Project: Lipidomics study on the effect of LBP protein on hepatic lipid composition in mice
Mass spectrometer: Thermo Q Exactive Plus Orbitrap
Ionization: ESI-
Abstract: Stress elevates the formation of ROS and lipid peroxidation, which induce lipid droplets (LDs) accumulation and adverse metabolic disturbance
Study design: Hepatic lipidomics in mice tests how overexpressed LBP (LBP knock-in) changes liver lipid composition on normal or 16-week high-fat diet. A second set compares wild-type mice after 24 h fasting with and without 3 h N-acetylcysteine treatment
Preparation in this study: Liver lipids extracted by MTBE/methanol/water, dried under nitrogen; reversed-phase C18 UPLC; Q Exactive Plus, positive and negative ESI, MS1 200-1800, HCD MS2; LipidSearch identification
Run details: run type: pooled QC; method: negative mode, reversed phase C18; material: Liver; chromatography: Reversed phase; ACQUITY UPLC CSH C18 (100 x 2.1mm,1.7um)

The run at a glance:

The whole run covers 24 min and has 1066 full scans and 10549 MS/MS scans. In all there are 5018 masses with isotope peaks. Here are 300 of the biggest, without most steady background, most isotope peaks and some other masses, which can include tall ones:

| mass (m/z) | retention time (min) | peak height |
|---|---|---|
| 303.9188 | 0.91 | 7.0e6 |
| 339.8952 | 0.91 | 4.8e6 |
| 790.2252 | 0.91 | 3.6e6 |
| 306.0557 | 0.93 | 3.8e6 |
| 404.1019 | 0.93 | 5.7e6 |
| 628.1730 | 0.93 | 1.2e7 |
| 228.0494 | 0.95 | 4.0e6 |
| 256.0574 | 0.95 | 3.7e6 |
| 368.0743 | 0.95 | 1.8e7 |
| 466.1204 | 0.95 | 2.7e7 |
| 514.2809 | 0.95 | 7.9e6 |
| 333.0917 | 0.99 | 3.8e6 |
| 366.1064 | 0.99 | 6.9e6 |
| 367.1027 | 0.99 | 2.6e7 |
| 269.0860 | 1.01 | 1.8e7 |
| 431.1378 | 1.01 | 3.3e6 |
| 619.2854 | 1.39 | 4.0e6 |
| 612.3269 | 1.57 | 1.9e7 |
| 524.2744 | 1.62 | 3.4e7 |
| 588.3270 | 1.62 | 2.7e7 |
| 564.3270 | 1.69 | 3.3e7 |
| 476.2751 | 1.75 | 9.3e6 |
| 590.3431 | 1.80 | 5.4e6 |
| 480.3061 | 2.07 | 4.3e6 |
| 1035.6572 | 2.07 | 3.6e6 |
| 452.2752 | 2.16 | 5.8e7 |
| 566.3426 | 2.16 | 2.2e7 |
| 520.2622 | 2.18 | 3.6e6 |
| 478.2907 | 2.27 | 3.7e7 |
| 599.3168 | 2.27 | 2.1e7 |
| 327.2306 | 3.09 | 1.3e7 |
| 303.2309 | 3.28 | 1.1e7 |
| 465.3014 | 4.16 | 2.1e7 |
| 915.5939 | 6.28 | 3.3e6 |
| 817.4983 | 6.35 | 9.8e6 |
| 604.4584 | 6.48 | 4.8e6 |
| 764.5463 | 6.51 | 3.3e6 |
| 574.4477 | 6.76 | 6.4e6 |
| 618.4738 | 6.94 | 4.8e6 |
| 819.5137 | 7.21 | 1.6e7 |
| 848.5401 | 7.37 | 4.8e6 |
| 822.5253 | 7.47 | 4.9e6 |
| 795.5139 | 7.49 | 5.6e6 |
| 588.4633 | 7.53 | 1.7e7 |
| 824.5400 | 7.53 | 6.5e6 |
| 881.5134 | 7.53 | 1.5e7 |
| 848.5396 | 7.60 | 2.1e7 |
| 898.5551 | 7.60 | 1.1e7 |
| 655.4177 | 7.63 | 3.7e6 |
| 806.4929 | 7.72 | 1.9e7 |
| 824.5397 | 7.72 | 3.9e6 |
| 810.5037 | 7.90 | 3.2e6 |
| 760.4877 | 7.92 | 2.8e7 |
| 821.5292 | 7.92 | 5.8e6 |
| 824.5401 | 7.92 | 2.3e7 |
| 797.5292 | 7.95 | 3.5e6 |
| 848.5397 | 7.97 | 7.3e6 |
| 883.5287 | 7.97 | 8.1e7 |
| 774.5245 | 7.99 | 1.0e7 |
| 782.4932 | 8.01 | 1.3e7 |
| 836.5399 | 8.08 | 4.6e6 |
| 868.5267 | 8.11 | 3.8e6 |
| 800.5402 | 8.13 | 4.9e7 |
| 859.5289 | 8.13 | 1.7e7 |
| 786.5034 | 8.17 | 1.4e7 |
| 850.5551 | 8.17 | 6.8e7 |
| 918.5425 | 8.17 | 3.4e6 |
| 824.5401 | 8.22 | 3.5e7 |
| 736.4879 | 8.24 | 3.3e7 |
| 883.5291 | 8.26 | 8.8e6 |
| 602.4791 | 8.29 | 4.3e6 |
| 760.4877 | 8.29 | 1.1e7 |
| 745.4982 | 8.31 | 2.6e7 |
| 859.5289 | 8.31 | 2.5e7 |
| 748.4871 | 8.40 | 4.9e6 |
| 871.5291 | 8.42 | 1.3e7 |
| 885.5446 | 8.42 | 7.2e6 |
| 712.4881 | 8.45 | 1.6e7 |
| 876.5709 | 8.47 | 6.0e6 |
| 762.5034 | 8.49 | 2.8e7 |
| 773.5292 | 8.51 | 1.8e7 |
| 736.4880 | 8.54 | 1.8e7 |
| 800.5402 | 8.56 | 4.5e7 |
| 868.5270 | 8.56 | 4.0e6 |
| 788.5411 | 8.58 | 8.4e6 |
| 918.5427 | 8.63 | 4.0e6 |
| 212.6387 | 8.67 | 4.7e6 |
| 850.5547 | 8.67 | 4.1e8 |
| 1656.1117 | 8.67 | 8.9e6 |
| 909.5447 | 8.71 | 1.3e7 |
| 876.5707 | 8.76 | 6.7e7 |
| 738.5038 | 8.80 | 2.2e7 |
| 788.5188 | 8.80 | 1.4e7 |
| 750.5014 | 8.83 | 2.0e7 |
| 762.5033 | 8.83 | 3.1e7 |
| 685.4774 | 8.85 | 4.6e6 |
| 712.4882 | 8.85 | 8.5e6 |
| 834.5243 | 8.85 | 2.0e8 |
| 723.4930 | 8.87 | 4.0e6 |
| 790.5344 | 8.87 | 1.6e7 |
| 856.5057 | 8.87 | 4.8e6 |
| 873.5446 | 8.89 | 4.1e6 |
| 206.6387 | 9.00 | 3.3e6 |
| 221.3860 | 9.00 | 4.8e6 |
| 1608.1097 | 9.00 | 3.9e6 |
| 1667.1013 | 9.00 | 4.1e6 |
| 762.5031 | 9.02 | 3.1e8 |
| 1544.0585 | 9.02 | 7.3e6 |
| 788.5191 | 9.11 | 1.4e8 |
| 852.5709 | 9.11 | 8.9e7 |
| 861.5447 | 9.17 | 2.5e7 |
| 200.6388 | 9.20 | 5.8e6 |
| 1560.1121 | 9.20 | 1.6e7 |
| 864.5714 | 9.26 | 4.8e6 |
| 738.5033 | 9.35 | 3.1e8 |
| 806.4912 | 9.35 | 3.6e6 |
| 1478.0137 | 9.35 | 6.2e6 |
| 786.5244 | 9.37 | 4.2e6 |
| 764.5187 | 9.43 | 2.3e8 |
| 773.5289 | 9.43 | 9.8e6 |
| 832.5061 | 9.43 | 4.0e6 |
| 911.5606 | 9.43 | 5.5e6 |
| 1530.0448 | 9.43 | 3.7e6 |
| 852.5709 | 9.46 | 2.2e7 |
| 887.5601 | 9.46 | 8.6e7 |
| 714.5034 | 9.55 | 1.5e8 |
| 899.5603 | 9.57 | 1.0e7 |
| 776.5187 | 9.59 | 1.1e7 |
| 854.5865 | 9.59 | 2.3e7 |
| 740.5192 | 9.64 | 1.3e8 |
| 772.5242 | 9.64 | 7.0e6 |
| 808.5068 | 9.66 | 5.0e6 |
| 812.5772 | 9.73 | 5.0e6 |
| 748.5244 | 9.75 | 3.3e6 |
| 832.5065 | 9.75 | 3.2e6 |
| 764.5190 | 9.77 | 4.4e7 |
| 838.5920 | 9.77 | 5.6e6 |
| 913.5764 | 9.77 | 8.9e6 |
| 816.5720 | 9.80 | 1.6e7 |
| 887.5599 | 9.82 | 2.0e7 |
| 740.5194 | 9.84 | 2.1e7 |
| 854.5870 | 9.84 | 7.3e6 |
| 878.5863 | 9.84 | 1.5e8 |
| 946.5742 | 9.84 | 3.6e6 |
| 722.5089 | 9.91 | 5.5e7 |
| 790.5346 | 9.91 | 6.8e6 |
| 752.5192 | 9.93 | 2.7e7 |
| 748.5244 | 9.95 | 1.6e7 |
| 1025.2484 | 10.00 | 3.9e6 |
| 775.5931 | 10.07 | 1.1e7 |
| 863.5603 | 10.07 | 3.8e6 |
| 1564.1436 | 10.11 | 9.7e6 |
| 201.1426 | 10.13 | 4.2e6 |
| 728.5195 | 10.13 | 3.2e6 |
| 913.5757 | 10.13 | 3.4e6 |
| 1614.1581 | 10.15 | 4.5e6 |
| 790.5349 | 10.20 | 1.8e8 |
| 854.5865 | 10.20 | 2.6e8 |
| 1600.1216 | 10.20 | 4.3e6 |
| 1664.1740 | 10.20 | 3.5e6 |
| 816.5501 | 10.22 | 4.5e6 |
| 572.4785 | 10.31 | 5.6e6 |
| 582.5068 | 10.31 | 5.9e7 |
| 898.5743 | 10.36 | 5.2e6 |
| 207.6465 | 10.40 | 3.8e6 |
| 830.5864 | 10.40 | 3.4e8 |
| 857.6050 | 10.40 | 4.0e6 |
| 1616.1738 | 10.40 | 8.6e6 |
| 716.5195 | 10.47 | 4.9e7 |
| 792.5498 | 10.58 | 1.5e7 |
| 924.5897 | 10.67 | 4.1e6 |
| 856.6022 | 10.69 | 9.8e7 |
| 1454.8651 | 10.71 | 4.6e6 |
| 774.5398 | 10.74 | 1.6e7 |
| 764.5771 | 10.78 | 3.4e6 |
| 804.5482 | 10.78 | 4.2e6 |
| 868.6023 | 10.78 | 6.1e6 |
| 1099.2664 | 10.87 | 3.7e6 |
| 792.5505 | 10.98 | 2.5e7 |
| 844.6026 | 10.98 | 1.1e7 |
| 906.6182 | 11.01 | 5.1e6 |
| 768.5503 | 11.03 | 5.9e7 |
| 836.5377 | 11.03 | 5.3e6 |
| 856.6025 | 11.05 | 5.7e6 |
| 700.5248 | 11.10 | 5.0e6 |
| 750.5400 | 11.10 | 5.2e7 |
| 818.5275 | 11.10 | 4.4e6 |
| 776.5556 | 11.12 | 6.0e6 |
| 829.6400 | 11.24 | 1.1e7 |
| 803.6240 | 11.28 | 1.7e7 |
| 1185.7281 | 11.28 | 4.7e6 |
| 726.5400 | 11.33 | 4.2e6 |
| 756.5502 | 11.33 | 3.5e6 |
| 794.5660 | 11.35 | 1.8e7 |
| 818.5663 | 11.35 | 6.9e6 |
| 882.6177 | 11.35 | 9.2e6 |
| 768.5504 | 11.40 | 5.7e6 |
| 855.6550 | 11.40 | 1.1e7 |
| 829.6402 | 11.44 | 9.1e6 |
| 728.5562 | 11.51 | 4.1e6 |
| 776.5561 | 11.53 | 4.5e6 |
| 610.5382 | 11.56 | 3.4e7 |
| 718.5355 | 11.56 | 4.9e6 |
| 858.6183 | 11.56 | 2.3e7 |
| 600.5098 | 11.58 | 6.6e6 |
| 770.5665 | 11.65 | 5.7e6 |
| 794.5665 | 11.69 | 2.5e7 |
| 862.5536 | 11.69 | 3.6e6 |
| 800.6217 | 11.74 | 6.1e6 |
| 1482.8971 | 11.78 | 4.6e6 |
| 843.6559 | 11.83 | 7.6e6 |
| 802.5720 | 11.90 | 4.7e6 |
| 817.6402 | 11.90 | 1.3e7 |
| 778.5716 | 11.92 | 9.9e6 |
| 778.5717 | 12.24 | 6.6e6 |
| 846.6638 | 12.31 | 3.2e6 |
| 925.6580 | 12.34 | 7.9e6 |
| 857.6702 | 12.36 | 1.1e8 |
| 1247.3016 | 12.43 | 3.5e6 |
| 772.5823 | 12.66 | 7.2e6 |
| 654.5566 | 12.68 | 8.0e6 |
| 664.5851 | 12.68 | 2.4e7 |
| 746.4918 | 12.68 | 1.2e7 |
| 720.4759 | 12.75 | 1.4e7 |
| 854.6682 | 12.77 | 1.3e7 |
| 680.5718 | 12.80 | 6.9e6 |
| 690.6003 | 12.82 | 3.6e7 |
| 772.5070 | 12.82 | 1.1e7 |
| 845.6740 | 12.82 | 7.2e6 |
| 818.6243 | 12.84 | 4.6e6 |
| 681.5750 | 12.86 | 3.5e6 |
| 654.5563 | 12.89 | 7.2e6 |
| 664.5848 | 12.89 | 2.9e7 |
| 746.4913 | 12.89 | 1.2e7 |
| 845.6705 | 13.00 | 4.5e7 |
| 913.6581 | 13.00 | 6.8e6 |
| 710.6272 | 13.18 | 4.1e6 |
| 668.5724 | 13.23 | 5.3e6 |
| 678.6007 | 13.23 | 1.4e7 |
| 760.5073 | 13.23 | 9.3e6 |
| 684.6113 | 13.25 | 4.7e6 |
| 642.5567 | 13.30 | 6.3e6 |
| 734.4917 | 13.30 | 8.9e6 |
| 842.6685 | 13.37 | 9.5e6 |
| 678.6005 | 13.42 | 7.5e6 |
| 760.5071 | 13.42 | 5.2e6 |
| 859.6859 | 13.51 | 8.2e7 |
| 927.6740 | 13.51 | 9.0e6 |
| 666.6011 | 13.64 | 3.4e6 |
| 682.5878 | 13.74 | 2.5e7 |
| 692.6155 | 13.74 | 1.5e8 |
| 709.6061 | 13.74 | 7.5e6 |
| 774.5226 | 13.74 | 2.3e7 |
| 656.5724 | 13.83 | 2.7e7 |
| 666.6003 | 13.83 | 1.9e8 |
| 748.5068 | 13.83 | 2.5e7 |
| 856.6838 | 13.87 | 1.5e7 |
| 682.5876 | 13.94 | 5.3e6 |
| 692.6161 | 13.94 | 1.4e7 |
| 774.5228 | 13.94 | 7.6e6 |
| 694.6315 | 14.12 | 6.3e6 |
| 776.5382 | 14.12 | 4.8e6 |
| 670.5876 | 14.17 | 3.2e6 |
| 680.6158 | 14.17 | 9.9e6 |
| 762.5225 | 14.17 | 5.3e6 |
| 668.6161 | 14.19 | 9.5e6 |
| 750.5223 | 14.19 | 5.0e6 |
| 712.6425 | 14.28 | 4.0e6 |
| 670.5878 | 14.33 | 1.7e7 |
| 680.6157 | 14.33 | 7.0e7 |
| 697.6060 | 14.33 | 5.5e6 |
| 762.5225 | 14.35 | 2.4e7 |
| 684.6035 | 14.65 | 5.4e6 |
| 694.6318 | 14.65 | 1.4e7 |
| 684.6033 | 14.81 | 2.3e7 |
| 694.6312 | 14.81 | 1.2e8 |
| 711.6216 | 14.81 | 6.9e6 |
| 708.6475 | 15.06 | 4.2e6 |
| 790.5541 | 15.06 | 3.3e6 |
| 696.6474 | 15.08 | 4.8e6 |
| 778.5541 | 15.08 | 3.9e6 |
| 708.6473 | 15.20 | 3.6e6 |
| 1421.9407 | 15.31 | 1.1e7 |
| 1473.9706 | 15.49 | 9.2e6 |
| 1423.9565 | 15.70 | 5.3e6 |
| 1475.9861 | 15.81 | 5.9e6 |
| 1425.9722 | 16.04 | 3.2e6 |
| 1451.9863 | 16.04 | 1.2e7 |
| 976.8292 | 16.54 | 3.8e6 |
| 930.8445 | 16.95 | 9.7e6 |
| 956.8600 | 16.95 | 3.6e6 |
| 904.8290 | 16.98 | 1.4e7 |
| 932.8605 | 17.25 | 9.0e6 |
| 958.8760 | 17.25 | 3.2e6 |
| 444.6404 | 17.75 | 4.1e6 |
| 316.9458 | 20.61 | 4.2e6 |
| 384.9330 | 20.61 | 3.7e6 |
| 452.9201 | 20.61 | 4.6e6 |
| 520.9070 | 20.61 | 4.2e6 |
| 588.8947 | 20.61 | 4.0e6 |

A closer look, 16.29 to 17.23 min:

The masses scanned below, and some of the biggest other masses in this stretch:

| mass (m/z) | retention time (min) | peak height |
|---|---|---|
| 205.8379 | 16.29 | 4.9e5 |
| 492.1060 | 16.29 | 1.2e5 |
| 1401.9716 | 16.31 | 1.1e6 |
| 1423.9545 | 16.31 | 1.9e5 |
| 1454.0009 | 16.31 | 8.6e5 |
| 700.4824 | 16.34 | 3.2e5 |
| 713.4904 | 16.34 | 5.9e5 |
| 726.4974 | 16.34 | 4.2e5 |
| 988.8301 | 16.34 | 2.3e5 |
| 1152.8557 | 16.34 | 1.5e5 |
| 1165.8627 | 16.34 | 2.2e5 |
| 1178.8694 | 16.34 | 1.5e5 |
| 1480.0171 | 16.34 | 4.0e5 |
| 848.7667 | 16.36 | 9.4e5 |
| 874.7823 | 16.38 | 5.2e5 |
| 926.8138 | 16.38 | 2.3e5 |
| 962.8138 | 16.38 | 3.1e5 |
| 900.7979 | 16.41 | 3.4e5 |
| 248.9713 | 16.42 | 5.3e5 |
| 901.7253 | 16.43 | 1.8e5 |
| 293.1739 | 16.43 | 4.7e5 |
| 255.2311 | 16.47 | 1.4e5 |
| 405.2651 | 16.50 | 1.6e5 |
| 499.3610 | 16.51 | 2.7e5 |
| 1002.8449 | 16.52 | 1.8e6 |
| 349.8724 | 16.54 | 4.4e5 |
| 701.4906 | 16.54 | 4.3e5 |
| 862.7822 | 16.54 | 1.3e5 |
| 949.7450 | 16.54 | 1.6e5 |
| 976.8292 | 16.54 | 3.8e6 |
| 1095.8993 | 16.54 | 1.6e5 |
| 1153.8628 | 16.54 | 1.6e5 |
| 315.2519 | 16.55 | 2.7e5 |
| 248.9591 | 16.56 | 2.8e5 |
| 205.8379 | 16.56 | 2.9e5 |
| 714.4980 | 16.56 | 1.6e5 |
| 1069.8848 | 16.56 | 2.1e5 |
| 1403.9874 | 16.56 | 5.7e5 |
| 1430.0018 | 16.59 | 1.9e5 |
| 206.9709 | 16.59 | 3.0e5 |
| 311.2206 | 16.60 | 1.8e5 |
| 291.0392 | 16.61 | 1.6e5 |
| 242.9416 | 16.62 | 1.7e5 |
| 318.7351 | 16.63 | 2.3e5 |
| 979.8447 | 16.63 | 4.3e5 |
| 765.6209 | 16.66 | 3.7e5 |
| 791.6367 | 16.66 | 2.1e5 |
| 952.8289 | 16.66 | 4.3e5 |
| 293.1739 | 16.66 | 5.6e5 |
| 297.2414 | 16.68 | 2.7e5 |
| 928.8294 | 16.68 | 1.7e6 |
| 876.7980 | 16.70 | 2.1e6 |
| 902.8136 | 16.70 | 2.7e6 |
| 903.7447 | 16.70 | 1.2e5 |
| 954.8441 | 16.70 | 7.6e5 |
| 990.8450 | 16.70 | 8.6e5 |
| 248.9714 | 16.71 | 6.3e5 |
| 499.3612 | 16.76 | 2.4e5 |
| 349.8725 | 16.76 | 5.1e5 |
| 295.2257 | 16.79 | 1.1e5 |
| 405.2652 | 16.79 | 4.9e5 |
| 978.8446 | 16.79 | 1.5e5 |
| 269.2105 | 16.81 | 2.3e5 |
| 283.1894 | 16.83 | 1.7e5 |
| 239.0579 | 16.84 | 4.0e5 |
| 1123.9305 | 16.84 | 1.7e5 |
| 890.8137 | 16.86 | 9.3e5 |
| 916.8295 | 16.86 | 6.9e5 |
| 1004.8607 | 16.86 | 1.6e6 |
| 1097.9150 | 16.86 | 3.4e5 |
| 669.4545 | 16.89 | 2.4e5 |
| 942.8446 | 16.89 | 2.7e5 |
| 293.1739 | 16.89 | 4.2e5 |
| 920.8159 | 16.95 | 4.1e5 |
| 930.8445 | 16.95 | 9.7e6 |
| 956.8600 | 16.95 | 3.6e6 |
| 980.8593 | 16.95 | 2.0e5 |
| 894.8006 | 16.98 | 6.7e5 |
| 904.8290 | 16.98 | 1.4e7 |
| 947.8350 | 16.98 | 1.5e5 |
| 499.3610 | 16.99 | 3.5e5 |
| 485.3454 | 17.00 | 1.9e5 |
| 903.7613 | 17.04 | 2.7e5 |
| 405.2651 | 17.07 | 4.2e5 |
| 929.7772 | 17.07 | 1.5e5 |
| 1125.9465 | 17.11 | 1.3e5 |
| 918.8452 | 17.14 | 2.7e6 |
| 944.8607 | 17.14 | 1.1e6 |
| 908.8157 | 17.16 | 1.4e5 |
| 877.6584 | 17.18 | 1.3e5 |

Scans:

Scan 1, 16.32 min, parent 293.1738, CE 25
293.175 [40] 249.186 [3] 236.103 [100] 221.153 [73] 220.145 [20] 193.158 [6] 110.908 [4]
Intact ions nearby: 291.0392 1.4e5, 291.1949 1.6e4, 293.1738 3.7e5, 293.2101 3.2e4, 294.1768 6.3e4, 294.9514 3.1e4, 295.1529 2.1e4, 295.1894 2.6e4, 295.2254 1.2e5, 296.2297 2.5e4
Ion formula C17H25O4-; adduct and structure open.
Peaks:
m/z 193.158 C13H21O-
m/z 220.145 C14H20O2-•
m/z 221.153 C14H21O2- loss of C3H4O2
m/z 236.103 C13H16O4-•
m/z 293.175 precursor

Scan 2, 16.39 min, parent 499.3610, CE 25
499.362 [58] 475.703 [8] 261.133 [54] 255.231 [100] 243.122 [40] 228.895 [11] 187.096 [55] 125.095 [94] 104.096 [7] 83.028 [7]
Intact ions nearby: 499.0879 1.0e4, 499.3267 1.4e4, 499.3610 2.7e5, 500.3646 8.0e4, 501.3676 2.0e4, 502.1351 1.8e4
Ion formula C28H51O7-; adduct and structure open.
Peaks:
m/z 125.095 C8H13O-
m/z 187.096 C9H15O4-
m/z 243.122 C12H19O5-
m/z 255.231 C16H31O2-
m/z 261.133 C12H21O6-
m/z 499.362 precursor

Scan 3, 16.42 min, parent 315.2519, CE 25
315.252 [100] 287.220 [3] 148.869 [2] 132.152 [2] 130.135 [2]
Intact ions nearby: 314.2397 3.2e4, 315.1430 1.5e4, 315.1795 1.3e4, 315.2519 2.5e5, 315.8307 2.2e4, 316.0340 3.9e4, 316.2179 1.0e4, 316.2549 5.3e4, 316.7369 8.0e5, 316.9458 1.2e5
Ion formula C18H35O4-; adduct and structure open.
Peaks:
m/z 287.220 C16H31O4- loss of C2H4
m/z 315.252 precursor

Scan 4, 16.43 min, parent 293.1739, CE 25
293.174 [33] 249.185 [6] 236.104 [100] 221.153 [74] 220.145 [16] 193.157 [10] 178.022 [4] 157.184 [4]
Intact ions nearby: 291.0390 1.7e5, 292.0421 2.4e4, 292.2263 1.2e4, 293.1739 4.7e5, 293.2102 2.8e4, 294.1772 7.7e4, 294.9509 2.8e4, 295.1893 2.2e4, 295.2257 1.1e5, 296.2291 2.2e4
Ion formula C17H25O4-; adduct and structure open.
Peaks:
m/z 193.157 C13H21O-
m/z 220.145 C14H20O2-•
m/z 221.153 C14H21O2- loss of C3H4O2
m/z 236.104 C13H16O4-•
m/z 293.174 precursor

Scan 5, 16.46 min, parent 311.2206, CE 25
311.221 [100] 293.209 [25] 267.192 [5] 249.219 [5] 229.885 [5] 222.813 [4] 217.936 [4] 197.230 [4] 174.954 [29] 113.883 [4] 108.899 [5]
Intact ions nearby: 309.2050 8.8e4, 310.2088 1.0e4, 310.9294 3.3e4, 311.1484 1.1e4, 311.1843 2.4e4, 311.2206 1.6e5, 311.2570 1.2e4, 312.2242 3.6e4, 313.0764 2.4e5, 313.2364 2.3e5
Tentative composition C18H31O4-.

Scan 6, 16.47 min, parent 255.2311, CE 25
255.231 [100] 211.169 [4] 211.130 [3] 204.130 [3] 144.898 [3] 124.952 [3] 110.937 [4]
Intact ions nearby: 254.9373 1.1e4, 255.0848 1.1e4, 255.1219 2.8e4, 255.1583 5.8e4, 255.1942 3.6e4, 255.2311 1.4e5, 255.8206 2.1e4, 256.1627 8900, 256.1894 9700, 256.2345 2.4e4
Tentative composition C16H31O2-. Possibly formed in the source. The spectrum may be mixed.

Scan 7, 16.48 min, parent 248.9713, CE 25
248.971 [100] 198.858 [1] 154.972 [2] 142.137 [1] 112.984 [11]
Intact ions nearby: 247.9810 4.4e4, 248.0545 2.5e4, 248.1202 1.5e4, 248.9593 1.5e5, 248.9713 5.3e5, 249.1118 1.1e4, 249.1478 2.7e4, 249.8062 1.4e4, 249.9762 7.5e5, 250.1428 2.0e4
Reads as inorganic or metal-containing ion.

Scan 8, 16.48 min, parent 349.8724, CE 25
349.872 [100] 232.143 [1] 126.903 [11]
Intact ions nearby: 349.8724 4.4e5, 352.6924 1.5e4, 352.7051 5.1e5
Reads as inorganic or metal-containing ion. This scan alone may not settle the call.

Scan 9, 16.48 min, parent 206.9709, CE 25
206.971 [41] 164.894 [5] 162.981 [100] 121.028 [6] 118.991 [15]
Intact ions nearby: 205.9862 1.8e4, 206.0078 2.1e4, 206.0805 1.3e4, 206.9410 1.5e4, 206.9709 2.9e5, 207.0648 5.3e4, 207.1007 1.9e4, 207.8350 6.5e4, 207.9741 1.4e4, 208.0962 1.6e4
Reads as inorganic or metal-containing ion. This scan alone may not settle the call.

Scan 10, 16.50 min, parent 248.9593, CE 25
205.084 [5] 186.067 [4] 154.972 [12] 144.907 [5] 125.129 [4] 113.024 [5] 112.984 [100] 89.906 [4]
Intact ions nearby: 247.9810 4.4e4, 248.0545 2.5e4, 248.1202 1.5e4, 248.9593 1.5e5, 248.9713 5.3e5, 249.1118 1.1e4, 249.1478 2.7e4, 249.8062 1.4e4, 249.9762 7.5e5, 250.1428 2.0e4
Reads as inorganic or metal-containing ion. The spectrum may be mixed.

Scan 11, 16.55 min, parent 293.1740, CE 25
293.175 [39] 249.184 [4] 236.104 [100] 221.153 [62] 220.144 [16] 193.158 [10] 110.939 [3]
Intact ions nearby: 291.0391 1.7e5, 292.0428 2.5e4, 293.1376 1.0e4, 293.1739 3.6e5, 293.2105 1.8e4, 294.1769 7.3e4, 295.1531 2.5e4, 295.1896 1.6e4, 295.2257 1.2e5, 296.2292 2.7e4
Ion C17H25O4-, likely [M-H]- of C17H26O4; structure open.
Candidates for C17H26O4 [M-H]-, with the chance of each:
CC(C)(C)C1=CC(O)(CCC(=O)O)C=C(C(C)(C)C)C1=O: 36%
CCOC(=O)C1=CC(O)(C(C)(C)C)C(=O)C(C(C)(C)C)=C1: 4%
(3,5-ditert-butyl-4-hydroxyphenyl) 3-hydroxypropanoate, CC(C)(C)c1cc(OC(=O)CCO)cc(C(C)(C)C)c1O: 4%
none of these: 56%
Peaks:
m/z 193.158 C13H21O-
m/z 221.153 C14H21O2- loss of C3H4O2
m/z 236.104 C13H16O4-•
m/z 293.175 precursor

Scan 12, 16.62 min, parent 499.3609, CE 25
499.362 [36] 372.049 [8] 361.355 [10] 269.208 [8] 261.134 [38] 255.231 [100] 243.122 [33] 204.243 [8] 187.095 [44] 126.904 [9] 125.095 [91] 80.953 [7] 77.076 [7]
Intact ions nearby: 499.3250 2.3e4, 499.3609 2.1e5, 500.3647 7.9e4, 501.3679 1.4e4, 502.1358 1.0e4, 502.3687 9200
Ion formula C28H51O7-; adduct and structure open. Likely class: Glycerolipids.
Peaks:
m/z 125.095 C8H13O-
m/z 187.095 C9H15O4-
m/z 243.122 C12H19O5-
m/z 255.231 C16H31O2-
m/z 499.362 precursor

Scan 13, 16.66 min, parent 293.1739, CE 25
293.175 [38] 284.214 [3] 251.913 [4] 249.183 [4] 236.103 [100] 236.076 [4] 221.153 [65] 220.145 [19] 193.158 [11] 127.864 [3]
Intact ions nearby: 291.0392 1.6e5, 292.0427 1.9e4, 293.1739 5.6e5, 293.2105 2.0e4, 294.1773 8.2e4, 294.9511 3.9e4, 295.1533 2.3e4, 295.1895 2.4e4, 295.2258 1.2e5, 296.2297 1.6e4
Ion formula C17H25O4-; adduct and structure open.
Peaks:
m/z 193.158 C13H21O-
m/z 220.145 C14H20O2-•
m/z 221.153 C14H21O2- loss of C3H4O2
m/z 236.103 C13H16O4-•
m/z 249.183 C16H25O2- loss of CO2
m/z 293.175 precursor

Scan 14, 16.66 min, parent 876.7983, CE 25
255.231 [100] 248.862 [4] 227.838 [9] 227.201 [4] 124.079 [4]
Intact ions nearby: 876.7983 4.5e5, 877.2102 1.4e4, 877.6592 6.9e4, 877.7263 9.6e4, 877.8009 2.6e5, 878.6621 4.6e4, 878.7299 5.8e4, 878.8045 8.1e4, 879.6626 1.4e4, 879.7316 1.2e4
Tentative composition C55H106NO6-. Likely class: Fatty Acyls.
Peaks:
m/z 255.231 C16H31O2-

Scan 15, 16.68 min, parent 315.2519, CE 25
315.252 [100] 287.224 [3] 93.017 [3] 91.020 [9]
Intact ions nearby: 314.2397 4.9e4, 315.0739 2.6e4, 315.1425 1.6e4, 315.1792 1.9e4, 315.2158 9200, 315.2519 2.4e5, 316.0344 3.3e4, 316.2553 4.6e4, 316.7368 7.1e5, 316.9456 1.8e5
Tentative composition C18H35O4-. This scan alone may not settle the call.

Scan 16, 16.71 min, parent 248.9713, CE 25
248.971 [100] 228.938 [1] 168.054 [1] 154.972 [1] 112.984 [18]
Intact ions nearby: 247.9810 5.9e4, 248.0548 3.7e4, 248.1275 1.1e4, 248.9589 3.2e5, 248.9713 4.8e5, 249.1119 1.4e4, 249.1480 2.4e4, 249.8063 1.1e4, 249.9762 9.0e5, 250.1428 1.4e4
Reads as inorganic or metal-containing ion.

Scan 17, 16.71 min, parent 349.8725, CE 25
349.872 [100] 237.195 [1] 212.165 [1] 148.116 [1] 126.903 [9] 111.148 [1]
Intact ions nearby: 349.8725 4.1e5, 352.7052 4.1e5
Reads as inorganic or metal-containing ion. This scan alone may not settle the call.

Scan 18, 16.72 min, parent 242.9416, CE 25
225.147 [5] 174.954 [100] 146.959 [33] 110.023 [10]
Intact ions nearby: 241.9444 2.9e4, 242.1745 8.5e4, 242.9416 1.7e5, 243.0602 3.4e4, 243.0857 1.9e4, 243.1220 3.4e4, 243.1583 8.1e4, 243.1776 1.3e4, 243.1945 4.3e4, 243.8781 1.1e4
Reads as inorganic or metal-containing ion. This scan alone may not settle the call. The spectrum may be mixed.

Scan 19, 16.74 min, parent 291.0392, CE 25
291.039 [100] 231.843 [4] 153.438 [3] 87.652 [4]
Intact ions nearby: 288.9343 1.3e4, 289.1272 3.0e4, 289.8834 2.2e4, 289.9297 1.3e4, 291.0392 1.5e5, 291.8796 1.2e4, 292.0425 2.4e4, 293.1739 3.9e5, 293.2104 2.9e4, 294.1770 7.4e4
Reads as inorganic or metal-containing ion. This scan alone may not settle the call.

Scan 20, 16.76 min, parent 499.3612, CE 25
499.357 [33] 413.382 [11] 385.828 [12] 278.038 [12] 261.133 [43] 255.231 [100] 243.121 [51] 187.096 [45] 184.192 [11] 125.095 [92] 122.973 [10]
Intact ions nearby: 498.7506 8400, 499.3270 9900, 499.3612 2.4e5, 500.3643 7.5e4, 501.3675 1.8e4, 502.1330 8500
Ion formula C28H51O7-; adduct and structure open.
Peaks:
m/z 125.095 C8H13O-
m/z 187.096 C9H15O4-
m/z 243.121 C12H19O5-
m/z 255.231 C16H31O2-
m/z 261.133 C12H21O6-
m/z 499.357 precursor

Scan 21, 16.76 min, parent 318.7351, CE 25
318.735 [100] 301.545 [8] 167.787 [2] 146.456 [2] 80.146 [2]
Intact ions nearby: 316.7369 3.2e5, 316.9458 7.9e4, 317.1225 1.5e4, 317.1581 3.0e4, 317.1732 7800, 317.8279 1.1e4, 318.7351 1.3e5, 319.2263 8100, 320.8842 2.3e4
Reads as inorganic or metal-containing ion. This scan alone may not settle the call.

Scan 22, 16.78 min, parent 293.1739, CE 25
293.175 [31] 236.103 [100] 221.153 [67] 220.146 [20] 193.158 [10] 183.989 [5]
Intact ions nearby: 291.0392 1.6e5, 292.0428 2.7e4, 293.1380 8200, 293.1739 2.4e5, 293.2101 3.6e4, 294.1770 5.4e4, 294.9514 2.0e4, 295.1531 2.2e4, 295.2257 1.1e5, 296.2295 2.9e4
Ion formula C17H25O4-; adduct and structure open.
Peaks:
m/z 193.158 C13H21O-
m/z 220.146 C14H20O2-•
m/z 221.153 C14H21O2- loss of C3H4O2
m/z 236.103 C13H16O4-•
m/z 293.175 precursor

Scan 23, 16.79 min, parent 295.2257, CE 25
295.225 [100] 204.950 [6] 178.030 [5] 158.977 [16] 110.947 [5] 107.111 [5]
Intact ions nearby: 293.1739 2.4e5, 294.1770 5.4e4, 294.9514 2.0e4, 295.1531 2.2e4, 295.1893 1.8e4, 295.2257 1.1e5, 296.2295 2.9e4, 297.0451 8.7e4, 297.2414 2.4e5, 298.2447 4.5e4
Reads as inorganic or metal-containing ion. This scan alone may not settle the call.

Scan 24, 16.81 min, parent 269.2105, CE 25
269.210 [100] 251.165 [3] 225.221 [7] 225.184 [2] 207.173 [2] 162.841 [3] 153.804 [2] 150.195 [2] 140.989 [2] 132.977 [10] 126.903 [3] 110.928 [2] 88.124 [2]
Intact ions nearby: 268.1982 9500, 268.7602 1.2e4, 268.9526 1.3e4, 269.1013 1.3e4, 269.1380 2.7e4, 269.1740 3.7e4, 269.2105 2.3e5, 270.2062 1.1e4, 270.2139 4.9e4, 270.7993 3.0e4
Tentative composition C16H29O3-.

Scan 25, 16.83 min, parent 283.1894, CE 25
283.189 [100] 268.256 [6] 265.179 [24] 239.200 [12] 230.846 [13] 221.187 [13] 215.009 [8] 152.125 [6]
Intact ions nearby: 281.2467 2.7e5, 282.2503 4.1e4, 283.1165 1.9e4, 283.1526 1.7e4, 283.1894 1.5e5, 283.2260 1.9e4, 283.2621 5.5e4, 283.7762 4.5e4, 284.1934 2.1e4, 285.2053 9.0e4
Ion formula C16H27O4-; adduct and structure open. This scan alone may not settle the call.

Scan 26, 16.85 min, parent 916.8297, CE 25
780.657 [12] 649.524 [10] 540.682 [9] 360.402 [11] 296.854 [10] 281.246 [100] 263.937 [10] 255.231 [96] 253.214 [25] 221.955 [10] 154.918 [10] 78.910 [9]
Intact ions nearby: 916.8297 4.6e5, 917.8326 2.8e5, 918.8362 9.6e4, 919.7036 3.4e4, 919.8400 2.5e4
Tentative composition C58H110NO6-.
Peaks:
m/z 255.231 C16H31O2-
m/z 281.246 C18H33O2-

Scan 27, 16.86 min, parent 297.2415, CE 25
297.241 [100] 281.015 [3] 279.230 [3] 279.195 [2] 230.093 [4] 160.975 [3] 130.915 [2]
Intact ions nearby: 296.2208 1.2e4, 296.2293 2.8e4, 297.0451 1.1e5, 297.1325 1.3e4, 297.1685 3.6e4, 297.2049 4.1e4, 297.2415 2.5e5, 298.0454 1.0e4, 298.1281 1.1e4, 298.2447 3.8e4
Tentative composition C18H33O3-.

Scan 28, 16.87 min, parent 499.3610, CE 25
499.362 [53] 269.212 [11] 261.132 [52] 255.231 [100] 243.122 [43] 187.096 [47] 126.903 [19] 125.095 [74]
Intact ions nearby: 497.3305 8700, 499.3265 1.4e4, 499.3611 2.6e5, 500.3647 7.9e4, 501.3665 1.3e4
Ion formula C28H51O7-; adduct and structure open. Likely class: Glycerolipids.
Peaks:
m/z 125.095 C8H13O-
m/z 187.096 C9H15O4-
m/z 243.122 C12H19O5-
m/z 255.231 C16H31O2-
m/z 261.132 C12H21O6-
m/z 499.362 precursor

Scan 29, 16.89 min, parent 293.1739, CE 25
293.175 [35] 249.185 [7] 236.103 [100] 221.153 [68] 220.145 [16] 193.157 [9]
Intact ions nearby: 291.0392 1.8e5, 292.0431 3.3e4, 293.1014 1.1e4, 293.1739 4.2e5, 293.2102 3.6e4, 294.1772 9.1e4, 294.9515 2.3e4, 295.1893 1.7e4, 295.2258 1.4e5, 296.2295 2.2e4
Ion formula C17H25O4-; adduct and structure open.
Peaks:
m/z 193.157 C13H21O-
m/z 220.145 C14H20O2-•
m/z 221.153 C14H21O2- loss of C3H4O2
m/z 236.103 C13H16O4-•
m/z 249.185 C16H25O2- loss of CO2
m/z 293.175 precursor

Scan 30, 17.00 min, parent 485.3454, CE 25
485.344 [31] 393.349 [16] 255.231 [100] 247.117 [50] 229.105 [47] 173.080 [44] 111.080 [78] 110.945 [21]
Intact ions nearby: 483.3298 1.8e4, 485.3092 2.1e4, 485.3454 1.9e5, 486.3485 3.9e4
Ion formula C27H49O7-; adduct and structure open. Likely class: Glycerolipids.
Peaks:
m/z 173.080 C8H13O4-
m/z 229.105 C11H17O5-
m/z 247.117 C11H19O6-
m/z 255.231 C16H31O2-
m/z 485.344 precursor

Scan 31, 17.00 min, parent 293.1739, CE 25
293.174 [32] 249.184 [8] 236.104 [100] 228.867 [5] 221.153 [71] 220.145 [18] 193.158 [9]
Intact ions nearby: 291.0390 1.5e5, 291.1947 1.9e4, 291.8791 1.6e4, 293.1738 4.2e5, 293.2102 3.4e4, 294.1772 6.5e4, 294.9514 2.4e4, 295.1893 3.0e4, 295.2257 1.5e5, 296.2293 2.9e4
Ion formula C17H25O4-; adduct and structure open.
Peaks:
m/z 193.158 C13H21O-
m/z 220.145 C14H20O2-•
m/z 221.153 C14H21O2- loss of C3H4O2
m/z 236.104 C13H16O4-•
m/z 249.184 C16H25O2- loss of CO2
m/z 293.174 precursor

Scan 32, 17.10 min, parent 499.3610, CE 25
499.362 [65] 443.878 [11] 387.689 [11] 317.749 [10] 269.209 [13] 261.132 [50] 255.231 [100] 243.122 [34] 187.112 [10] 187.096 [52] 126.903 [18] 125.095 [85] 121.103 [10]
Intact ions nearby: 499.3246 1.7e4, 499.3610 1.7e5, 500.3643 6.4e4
Ion formula C28H51O7-; adduct and structure open. Likely class: Glycerolipids.
Peaks:
m/z 125.095 C8H13O-
m/z 187.096 C9H15O4-
m/z 187.112 C13H15O-
m/z 243.122 C12H19O5-
m/z 255.231 C16H31O2-
m/z 261.132 C12H21O6-
m/z 269.209 C16H29O3-
m/z 499.362 precursor

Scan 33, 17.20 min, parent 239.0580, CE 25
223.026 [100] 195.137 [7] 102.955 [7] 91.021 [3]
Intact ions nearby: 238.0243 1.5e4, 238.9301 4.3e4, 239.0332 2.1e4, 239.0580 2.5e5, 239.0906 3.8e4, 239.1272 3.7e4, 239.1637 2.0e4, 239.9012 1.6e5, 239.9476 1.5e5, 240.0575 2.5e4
Candidate ion formulas, none certain: C11H12ClN2O2-, score 0.72; C8H15O6S-, score 0.23. The first would be C11H13ClN2O2 as [M-H]-.

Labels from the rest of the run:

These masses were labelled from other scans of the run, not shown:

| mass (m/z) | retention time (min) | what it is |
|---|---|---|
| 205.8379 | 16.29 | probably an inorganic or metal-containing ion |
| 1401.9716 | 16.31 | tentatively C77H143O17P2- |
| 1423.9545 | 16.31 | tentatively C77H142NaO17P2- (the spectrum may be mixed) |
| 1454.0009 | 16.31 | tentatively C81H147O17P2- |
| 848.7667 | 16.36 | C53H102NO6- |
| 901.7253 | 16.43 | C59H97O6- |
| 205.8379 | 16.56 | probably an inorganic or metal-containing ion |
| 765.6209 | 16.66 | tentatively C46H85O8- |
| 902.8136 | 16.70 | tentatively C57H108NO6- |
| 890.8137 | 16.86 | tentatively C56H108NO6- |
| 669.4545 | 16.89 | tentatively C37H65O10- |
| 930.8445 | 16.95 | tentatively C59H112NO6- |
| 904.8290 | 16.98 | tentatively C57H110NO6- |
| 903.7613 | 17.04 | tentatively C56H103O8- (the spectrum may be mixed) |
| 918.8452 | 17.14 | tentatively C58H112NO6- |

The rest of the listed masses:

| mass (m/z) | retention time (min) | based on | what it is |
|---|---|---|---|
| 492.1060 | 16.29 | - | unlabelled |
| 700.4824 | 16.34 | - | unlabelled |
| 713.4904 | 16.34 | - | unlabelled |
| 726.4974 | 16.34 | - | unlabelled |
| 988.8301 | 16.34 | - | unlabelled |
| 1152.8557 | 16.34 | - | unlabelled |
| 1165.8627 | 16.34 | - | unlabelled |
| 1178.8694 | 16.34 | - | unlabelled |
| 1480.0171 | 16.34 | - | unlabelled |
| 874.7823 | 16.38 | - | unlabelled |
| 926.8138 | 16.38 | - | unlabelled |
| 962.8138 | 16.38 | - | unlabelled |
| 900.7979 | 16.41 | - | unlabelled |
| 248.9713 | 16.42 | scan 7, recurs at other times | probably an inorganic or metal-containing ion (perhaps background, or a peak's tail) |
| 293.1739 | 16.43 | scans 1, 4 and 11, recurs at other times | probably C17H26O4 [M-H]- (perhaps background, or a peak's tail) |
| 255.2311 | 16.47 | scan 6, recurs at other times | tentatively C16H31O2- (the spectrum may be mixed) (perhaps background, or a peak's tail) |
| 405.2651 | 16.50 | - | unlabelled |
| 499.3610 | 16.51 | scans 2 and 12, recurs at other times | C28H51O7- (perhaps background, or a peak's tail) |
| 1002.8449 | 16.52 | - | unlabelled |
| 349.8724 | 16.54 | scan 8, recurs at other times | probably an inorganic or metal-containing ion (perhaps background, or a peak's tail) |
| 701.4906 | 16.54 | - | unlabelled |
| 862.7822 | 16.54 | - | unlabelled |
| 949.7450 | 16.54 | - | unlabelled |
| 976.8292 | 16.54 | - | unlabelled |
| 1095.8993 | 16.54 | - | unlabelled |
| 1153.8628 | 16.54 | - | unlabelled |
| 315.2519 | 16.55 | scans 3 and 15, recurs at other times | C18H35O4- (perhaps background, or a peak's tail) |
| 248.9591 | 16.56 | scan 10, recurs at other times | probably an inorganic or metal-containing ion (perhaps background, or a peak's tail) |
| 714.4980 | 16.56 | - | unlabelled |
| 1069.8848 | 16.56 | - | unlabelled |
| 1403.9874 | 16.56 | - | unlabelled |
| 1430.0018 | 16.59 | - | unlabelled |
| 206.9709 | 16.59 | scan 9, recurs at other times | probably an inorganic or metal-containing ion (perhaps background, or a peak's tail) |
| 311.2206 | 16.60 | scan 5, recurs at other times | tentatively C18H31O4- (perhaps background, or a peak's tail) |
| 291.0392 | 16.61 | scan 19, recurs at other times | probably an inorganic or metal-containing ion (perhaps background, or a peak's tail) |
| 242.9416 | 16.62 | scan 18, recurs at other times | probably an inorganic or metal-containing ion (perhaps background, or a peak's tail) |
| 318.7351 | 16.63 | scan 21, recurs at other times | probably an inorganic or metal-containing ion (perhaps background, or a peak's tail) |
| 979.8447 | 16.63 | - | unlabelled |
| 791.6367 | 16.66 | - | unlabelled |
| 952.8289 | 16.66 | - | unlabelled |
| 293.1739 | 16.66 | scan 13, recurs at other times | C17H25O4- (perhaps background, or a peak's tail) |
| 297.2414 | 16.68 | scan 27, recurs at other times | tentatively C18H33O3- (perhaps background, or a peak's tail) |
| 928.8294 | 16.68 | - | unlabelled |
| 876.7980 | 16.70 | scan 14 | tentatively C55H106NO6- |
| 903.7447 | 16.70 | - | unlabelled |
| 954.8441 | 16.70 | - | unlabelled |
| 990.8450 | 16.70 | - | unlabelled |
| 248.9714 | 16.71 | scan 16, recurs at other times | probably an inorganic or metal-containing ion (perhaps background, or a peak's tail) |
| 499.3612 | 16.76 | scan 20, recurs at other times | C28H51O7- (perhaps background, or a peak's tail) |
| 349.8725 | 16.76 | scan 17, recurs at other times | probably an inorganic or metal-containing ion (perhaps background, or a peak's tail) |
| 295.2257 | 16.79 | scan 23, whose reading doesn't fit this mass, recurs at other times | unlabelled (perhaps background, or a peak's tail) |
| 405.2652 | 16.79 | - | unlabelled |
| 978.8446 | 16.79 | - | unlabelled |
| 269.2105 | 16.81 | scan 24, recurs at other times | tentatively C16H29O3- (perhaps background, or a peak's tail) |
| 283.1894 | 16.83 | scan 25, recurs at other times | probably C16H27O4- (perhaps background, or a peak's tail) |
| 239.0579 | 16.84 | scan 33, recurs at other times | unlabelled (perhaps background, or a peak's tail) |
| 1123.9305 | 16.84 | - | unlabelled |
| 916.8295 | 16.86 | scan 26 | tentatively C58H110NO6- |
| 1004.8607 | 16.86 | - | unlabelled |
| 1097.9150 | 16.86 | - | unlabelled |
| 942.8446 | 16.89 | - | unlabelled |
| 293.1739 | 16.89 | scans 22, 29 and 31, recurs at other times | C17H25O4- (perhaps background, or a peak's tail) |
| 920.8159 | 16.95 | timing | probably [M+Cl]- of the molecule that gives 930.8445 (tentatively C58H111NO4) |
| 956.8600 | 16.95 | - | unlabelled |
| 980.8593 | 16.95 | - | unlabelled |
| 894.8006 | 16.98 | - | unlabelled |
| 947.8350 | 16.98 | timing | probably [M+NO3]- of the molecule that gives 930.8445 (tentatively C58H111NO4) |
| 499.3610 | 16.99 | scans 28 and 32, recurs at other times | C28H51O7- (perhaps background, or a peak's tail) |
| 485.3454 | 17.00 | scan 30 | C27H49O7- |
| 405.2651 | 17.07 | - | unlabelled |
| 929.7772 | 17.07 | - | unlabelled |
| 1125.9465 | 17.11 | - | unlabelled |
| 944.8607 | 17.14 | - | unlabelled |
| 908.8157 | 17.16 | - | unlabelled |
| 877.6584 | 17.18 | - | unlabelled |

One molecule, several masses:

- At 16.95 min, 3 masses probably come from one molecule, C58H111NO4: 930.8445 [M+HCOO]-, 920.8159 [M+Cl]- and 947.8350 [M+NO3]-.